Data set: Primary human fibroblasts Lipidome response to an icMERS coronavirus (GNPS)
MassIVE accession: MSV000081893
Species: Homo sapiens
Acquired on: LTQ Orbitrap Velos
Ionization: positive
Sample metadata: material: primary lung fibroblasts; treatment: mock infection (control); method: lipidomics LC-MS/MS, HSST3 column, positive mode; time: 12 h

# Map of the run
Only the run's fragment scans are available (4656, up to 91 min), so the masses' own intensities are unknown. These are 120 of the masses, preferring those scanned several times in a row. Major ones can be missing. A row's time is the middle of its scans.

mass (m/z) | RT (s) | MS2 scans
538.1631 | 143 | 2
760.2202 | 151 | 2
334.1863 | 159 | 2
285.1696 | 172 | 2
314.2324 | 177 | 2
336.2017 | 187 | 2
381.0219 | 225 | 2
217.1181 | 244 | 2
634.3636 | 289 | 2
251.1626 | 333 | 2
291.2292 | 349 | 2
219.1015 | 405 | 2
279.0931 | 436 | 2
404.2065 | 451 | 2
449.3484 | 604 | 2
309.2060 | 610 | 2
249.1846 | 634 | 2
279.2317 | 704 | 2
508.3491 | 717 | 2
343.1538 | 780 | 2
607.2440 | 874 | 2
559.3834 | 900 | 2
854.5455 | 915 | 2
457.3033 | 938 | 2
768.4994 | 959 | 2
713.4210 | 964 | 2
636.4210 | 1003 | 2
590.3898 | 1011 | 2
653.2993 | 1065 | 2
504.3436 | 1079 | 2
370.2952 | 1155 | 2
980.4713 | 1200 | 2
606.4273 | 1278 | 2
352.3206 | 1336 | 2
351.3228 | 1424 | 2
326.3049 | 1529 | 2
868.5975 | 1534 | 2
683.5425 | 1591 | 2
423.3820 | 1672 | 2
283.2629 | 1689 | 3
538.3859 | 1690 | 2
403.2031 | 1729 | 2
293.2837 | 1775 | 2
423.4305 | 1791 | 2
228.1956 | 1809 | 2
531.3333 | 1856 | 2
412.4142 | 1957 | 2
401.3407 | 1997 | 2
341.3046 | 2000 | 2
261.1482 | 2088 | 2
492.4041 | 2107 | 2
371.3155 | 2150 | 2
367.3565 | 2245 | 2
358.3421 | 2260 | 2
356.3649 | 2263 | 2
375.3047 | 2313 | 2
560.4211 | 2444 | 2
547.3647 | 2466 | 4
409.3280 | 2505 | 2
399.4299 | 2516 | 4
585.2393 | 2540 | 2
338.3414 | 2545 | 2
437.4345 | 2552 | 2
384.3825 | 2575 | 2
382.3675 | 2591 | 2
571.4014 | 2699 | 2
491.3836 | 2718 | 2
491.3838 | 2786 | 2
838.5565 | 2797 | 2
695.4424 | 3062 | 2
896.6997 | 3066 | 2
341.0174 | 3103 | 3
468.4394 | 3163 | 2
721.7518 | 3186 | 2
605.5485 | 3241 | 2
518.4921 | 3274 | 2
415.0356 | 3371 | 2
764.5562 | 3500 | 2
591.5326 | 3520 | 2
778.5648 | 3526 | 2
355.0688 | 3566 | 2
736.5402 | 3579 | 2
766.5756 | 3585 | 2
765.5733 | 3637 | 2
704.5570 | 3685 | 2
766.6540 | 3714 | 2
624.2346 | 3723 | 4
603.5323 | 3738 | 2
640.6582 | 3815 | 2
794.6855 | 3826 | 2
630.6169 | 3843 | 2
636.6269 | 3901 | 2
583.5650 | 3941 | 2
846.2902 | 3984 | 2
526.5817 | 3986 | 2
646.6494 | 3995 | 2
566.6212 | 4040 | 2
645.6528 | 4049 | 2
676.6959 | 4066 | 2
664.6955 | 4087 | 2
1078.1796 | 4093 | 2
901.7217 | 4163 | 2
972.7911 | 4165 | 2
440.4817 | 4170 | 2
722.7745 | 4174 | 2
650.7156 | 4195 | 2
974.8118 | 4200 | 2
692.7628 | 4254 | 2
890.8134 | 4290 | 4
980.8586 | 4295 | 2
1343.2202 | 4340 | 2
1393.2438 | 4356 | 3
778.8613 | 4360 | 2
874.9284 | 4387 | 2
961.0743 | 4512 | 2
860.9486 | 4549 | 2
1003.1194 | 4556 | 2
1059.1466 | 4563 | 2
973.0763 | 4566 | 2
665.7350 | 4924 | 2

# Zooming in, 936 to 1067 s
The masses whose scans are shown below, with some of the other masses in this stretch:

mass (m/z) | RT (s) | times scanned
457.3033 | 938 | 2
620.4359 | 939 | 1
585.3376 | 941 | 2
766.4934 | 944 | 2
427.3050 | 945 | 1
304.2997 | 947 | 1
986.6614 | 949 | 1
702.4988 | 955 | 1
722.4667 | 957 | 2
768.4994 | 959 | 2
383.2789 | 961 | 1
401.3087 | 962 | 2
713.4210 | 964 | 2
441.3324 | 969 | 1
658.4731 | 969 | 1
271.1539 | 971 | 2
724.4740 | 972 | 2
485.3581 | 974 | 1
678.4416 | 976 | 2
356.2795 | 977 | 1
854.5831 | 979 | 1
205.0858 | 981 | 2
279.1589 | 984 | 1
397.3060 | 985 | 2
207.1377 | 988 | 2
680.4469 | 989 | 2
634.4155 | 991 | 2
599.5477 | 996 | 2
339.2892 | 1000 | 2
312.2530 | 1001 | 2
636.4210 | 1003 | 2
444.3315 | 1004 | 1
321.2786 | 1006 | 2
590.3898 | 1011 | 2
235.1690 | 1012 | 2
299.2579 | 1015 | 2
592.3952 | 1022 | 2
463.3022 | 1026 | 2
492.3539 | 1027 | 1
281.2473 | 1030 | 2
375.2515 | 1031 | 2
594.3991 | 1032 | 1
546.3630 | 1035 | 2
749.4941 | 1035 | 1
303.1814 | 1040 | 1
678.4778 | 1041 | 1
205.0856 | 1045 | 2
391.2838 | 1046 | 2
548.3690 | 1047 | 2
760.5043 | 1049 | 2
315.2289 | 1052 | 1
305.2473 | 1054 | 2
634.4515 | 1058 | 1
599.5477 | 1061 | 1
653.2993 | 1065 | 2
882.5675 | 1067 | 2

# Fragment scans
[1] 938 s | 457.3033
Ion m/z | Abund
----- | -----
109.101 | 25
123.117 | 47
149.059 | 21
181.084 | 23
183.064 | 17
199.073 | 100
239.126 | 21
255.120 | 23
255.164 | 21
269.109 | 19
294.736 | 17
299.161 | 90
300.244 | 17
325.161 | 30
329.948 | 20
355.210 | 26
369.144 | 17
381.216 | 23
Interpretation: By mass alone: 123.117 C9H15+, 109.101 C8H13+. Formula: undetermined. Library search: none.

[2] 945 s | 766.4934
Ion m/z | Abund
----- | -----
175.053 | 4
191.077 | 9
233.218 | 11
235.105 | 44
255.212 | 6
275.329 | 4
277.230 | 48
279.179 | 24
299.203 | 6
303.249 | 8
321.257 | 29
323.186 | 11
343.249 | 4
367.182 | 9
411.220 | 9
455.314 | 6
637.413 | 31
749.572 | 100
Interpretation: Ion formula C38H72NO14+; adduct and structure open. This scan alone may not settle the call. Some main peaks are unassigned, so the spectrum may be mixed.

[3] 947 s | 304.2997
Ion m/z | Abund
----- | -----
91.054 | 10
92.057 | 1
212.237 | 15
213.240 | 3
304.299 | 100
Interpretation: Benzododecinium, CCCCCCCCCCCC[N+](C)(C)Cc1ccccc1 or a close isomer (C21H38N, [M]+). Likely class: Benzene and substituted derivatives.
Structure candidates for C21H38N [M]+, most likely first:
  0.48 Benzododecinium, CCCCCCCCCCCC[N+](C)(C)Cc1ccccc1
  0.52 none of these
Peaks:
  m/z 304.299 precursor
  m/z 212.237 C14H30N+ loss of C7H8
  m/z 91.054 C7H7+

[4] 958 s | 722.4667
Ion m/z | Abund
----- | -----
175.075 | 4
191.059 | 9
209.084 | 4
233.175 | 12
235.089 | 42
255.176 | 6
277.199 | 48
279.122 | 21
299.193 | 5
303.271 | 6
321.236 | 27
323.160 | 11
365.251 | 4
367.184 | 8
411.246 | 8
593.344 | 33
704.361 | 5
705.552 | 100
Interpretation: Ion formula C36H68NO13+; adduct and structure open. This scan alone may not settle the call. Some main peaks are unassigned, so the spectrum may be mixed.

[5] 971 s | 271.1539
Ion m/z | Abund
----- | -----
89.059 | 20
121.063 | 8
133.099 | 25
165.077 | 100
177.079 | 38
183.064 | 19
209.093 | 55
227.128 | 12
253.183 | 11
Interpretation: Ion formula C14H23O5+; adduct and structure open. This scan alone may not settle the call.

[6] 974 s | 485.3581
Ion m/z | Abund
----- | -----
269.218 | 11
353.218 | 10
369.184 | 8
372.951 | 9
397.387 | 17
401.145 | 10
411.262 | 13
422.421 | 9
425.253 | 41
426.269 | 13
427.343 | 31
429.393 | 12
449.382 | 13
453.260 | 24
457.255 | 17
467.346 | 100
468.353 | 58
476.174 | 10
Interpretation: Precursor loses H2O to 467.346, HCl to 449.382. Formula: undetermined. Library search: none.

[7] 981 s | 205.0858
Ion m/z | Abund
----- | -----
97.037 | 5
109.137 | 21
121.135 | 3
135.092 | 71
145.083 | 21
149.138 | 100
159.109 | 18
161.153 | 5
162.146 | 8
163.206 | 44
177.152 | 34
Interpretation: Ion formula C12H13O3+; adduct and structure open. This scan alone may not settle the call. Some main peaks are unassigned, so the spectrum may be mixed.

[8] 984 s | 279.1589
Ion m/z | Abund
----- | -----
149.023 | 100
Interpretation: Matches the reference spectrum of Dibutyl phthalate. Formula C16H22O4, ion [M+H]+, structure CCCCOC(=O)c1ccccc1C(=O)OCCCC. No standard was run, so an isomer is possible.
Peaks:
  m/z 149.023 C8H5O3+

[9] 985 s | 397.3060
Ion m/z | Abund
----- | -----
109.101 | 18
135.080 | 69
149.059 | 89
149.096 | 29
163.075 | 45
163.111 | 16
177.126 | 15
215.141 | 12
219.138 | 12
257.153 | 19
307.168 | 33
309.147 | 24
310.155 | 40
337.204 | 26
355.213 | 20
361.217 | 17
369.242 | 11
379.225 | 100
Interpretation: By mass alone: 109.101 C8H13+. Formula: undetermined. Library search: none.

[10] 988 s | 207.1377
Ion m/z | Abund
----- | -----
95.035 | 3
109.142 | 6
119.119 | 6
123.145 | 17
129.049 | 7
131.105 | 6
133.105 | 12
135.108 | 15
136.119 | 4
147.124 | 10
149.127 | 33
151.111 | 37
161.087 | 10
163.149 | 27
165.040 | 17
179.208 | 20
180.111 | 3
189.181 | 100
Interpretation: Ion formula C13H19O2+; adduct and structure open. This scan alone may not settle the call. Some main peaks are unassigned, so the spectrum may be mixed.

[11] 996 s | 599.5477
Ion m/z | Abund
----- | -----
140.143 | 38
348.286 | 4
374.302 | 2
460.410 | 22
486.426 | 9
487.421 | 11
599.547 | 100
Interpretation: Ion C35H67N8+, likely [M+H]+ of C35H66N8; structure open. Likely class: Organonitrogen compounds.
Structure candidates for C35H66N8 [M+H]+, most likely first:
  0.25 CC(C)(C)CC(C)(C)Nc1nc2nc(n1)N(C1CC(C)(C)NC(C)(C)C1)CCCCCCN2C1CC(C)(C)NC(C)(C)C1
  0.06 Cc1nc(NC2CCCCC2)nc(N(CCCCCCN(C)C2CC(C)(C)NC(C)(C)C2)C2CC(C)(C)NC(C)(C)C2)n1
  0.69 none of these
Peaks:
  m/z 599.547 precursor
  m/z 487.421 C27H51N8+
  m/z 486.426 C28H52N7+
  m/z 460.410 C26H50N7+
  m/z 348.286 C18H34N7+
  m/z 140.143 C9H18N+

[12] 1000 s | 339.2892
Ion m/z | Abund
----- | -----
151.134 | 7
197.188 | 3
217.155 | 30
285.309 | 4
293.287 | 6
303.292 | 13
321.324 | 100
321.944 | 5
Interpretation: Ion formula C21H39O3+; adduct and structure open. This scan alone may not settle the call. Some main peaks are unassigned, so the spectrum may be mixed.

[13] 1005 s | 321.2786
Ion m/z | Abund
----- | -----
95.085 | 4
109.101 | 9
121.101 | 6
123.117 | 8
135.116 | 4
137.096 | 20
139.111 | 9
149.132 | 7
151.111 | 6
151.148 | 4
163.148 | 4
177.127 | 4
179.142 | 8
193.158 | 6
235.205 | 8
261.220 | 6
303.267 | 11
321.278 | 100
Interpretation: Ion C21H37O2+, likely [M+H]+ of C21H36O2; structure open.
Peaks:
  m/z 321.278 precursor
  m/z 303.267 C21H35O+ loss of H2O
  m/z 261.220 C18H29O+ loss of C3H8O
  m/z 235.205 C16H27O+ loss of C5H10O
  m/z 193.158 C13H21O+
  m/z 179.142 C12H19O+
  m/z 177.127 C12H17O+
  m/z 163.148 C12H19+
  m/z 151.148 C11H19+
  m/z 151.111 C10H15O+
  m/z 149.132 C11H17+
  m/z 139.111 C9H15O+
  m/z 137.096 C9H13O+
  m/z 135.116 C10H15+
  m/z 123.117 C9H15+
  m/z 121.101 C9H13+
  m/z 109.101 C8H13+
  m/z 95.085 C7H11+

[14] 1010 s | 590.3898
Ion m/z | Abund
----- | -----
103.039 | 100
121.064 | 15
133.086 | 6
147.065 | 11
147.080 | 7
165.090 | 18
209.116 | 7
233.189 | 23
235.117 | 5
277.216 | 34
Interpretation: Ion C30H56NO10+, likely [M+NH4]+ of C30H52O10; structure open. Likely class: Benzene and substituted derivatives.
Structure candidates for C30H52O10 [M+NH4]+, most likely first:
  0.20 CC(C)(C)CC(C)(C)c1ccc(OCCOCCOCCOCCOCCOCCOCCOCC(=O)O)cc1 (in silico)
  0.08 CCCCCCCCc1ccc(OCCOCCOCCOCCOCCOCCOCCOCC(=O)O)cc1
  0.72 none of these
Peaks:
  m/z 277.216 C18H29O2+
  m/z 235.117 C10H19O6+
  m/z 233.189 C16H25O+
  m/z 209.116 C12H17O3+
  m/z 165.090 C10H13O2+
  m/z 147.080 C10H11O+
  m/z 147.065 C6H11O4+
  m/z 133.086 C6H13O3+
  m/z 121.064 C8H9O+
  m/z 103.039 C4H7O3+

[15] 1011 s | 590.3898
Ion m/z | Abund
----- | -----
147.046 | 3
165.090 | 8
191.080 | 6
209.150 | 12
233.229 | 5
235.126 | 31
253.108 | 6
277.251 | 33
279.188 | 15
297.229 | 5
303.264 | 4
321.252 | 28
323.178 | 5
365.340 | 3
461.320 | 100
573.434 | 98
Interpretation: Ion formula C30H56NO10+; adduct and structure open. This scan alone may not settle the call.

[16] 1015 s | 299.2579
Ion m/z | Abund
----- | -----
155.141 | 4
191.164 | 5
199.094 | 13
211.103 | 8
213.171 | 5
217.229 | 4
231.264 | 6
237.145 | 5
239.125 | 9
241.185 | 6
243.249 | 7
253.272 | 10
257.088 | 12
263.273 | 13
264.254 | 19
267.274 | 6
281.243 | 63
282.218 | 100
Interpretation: Ion C18H35O3+, likely [M+H]+ of C18H34O3; structure open.

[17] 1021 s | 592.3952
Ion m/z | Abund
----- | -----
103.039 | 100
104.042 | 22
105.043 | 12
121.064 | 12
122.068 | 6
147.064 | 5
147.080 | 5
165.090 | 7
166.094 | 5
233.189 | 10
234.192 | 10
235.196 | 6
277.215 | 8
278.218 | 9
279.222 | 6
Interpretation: Best ion formula, uncertain: C30H56NO10+. What was isolated is the M+2 isotope of that ion.

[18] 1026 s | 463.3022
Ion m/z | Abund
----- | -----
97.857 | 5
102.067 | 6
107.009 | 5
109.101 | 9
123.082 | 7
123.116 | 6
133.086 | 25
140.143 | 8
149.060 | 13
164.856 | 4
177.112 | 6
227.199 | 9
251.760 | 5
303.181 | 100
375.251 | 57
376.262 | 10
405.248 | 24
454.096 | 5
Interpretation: Ion C25H44NaO6+, likely [M+Na]+ of C25H44O6; structure open. This ion alone may not settle the call.
Peaks:
  m/z 303.181 C15H27O6+
  m/z 227.199 C14H27O2+
  m/z 149.060 C9H9O2+
  m/z 123.116 C9H15+
  m/z 109.101 C8H13+

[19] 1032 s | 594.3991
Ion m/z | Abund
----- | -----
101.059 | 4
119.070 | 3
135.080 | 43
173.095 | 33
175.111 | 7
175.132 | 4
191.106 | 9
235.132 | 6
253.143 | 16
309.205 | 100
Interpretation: Ion C33H56NO8+, likely [M+NH4]+ of C33H52O8; structure open.
Structure candidates for C33H52O8 [M+NH4]+, most likely first:
  0.21 CCCCOCCOCC(O)COc1ccc(C(C)(C)c2ccc(OCC(O)COCCOCCCC)cc2)cc1 (in silico)
  0.79 none of these
Peaks:
  m/z 309.205 C18H29O4+
  m/z 253.143 C14H21O4+
  m/z 235.132 C14H19O3+
  m/z 191.106 C12H15O2+
  m/z 175.111 C12H15O+
  m/z 173.095 C12H13O+
  m/z 135.080 C9H11O+
  m/z 101.059 C5H9O2+

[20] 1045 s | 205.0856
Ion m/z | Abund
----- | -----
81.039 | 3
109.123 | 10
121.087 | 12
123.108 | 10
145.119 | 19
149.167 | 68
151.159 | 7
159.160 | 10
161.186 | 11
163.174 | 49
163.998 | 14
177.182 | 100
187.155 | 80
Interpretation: Best ion formula, uncertain: C12H13O3+. This scan alone may not settle the call. Some main peaks are unassigned, so the spectrum may be mixed.

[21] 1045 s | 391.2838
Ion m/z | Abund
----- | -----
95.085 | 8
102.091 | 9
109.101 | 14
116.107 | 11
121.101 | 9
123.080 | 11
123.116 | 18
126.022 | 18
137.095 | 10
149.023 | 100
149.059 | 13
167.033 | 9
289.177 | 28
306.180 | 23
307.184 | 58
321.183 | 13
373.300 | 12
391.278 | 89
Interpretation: By mass alone: 123.116 C9H15+, 121.101 C9H13+, 109.101 C8H13+, 95.085 C7H11+. Formula: undetermined. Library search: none.

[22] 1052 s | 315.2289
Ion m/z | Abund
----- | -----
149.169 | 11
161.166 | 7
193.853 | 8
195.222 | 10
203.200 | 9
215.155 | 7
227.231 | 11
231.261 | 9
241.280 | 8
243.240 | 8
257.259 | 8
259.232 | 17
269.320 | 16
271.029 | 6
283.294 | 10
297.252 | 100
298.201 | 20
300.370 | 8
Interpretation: Precursor loses NH3 to 298.201. By mass alone: 161.166 C8H21N2O+. Formula: undetermined. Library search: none.

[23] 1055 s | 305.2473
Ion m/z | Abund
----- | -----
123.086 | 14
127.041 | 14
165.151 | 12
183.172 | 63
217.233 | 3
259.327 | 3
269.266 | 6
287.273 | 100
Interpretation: Best ion formula, uncertain: C20H33O2+.

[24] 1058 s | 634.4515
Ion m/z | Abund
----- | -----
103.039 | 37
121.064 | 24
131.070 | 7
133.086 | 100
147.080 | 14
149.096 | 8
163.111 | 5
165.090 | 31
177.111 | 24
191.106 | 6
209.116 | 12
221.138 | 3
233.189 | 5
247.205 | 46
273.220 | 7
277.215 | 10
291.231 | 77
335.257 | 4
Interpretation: Nonoxynol-9, CCCCCCCCCc1ccc(OCCOCCOCCOCCOCCOCCOCCOCCOCCO)cc1 or a close isomer (C33H60O10, [M+NH4]+).
Structure candidates for C33H60O10 [M+NH4]+, most likely first:
  0.24 Nonoxynol-9, CCCCCCCCCc1ccc(OCCOCCOCCOCCOCCOCCOCCOCCOCCO)cc1
  0.05 CCC(C)CCC(CC)c1ccc(OCCOCCOCCOCCOCCOCCOCCOCCOCCO)cc1
  0.03 CCCCCCC(C)(C)c1ccc(OCCOCCOCCOCCOCCOCCOCCOCCOCCO)cc1
  0.68 none of these
Peaks:
  m/z 291.231 C19H31O2+
  m/z 277.215 C18H29O2+
  m/z 273.220 C19H29O+
  m/z 247.205 C17H27O+
  m/z 233.189 C16H25O+
  m/z 209.116 C12H17O3+
  m/z 191.106 C12H15O2+
  m/z 177.111 C8H17O4+
  m/z 165.090 C10H13O2+
  m/z 163.111 C11H15O+
  m/z 149.096 C10H13O+
  m/z 147.080 C10H11O+
  m/z 133.086 C6H13O3+
  m/z 131.070 C6H11O3+
  m/z 121.064 C8H9O+
  m/z 103.039 C4H7O3+

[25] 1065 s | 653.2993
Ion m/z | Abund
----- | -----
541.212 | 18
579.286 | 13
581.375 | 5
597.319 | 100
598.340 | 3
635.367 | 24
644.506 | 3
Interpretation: Formula candidates: C35H51KO7P+, score 0.21. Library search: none.

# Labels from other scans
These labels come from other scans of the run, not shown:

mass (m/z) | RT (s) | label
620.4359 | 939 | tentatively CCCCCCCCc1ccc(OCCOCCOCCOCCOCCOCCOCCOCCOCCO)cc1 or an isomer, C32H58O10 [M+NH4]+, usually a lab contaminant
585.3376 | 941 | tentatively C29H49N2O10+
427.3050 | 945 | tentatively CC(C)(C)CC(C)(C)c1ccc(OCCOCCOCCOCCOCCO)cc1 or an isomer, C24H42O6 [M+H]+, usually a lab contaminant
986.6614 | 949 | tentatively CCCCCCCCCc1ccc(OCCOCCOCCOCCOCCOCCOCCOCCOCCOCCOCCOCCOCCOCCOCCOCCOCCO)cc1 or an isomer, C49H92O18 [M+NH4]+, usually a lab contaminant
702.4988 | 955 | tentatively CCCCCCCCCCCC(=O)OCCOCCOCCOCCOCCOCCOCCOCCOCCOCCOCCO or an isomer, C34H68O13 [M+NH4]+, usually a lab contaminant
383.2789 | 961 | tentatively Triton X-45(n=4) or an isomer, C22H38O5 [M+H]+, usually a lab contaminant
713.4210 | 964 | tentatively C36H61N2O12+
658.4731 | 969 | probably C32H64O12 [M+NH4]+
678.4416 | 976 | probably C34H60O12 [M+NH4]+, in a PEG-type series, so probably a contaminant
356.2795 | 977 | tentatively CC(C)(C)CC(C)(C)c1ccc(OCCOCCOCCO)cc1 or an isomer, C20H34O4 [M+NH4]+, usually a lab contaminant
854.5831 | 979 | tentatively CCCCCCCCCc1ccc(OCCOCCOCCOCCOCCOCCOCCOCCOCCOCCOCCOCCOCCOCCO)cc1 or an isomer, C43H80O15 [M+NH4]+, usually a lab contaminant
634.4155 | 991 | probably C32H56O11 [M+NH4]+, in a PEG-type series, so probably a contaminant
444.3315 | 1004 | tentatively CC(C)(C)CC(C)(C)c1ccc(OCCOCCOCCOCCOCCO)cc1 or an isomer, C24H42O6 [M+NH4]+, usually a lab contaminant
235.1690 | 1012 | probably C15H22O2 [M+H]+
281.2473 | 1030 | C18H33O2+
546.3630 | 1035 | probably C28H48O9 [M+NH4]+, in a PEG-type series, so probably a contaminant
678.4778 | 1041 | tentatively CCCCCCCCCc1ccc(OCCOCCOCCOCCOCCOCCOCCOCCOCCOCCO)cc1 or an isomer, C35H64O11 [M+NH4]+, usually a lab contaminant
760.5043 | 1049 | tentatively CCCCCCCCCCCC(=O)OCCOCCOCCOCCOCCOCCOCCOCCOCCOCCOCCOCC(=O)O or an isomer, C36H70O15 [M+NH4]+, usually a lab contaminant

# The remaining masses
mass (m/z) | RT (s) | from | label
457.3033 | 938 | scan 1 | no label
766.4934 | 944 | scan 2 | probably C38H72NO14+ (the spectrum may be mixed), in a PEG-type series, so probably a contaminant
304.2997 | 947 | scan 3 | Benzododecinium or an isomer, C21H38N [M]+, usually a lab contaminant
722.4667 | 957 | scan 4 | probably C36H68NO13+ (the spectrum may be mixed), in a PEG-type series, so probably a contaminant
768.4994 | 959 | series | probably a PEG-type polymer or detergent, in a series 44.026 Da apart in neutral mass
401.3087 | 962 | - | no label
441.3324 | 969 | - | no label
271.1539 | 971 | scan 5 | probably C14H23O5+
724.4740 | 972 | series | probably a PEG-type polymer or detergent, in a series 44.026 Da apart in neutral mass
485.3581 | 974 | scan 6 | no label
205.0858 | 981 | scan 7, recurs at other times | probably C12H13O3+ (the spectrum may be mixed) (perhaps background, or a peak's tail)
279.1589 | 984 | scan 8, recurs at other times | putatively Dibutyl phthalate or an isomer, C16H22O4 [M+H]+, usually a lab contaminant (perhaps background, or a peak's tail)
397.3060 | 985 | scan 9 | no label
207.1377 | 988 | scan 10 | probably C13H19O2+ (the spectrum may be mixed)
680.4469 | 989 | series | probably a PEG-type polymer or detergent, in a series 44.026 Da apart in neutral mass
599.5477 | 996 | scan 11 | probably C35H66N8 [M+H]+
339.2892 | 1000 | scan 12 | probably C21H39O3+ (the spectrum may be mixed)
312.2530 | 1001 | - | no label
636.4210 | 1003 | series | probably a PEG-type polymer or detergent, in a series 44.026 Da apart in neutral mass
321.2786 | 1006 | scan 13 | probably C21H36O2 [M+H]+
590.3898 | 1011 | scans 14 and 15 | probably C30H52O10 [M+NH4]+, in a PEG-type series, so probably a contaminant
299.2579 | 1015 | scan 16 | probably C18H34O3 [M+H]+
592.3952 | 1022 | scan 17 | perhaps an isotope peak of C30H56NO10+, in a PEG-type series, so probably a contaminant
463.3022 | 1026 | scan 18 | probably C25H44O6 [M+Na]+
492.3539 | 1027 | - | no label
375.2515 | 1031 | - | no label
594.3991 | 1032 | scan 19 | probably C33H52O8 [M+NH4]+
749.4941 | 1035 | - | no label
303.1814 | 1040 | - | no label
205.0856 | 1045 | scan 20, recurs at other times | tentatively C12H13O3+ (the spectrum may be mixed) (perhaps background, or a peak's tail)
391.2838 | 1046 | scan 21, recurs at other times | no label (perhaps background, or a peak's tail)
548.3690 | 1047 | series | probably a PEG-type polymer or detergent, in a series 44.026 Da apart in neutral mass
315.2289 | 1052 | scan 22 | no label
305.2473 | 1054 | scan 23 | tentatively C20H33O2+
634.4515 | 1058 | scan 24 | Nonoxynol-9 or an isomer, C33H60O10 [M+NH4]+, usually a lab contaminant
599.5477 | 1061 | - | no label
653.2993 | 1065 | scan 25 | no label
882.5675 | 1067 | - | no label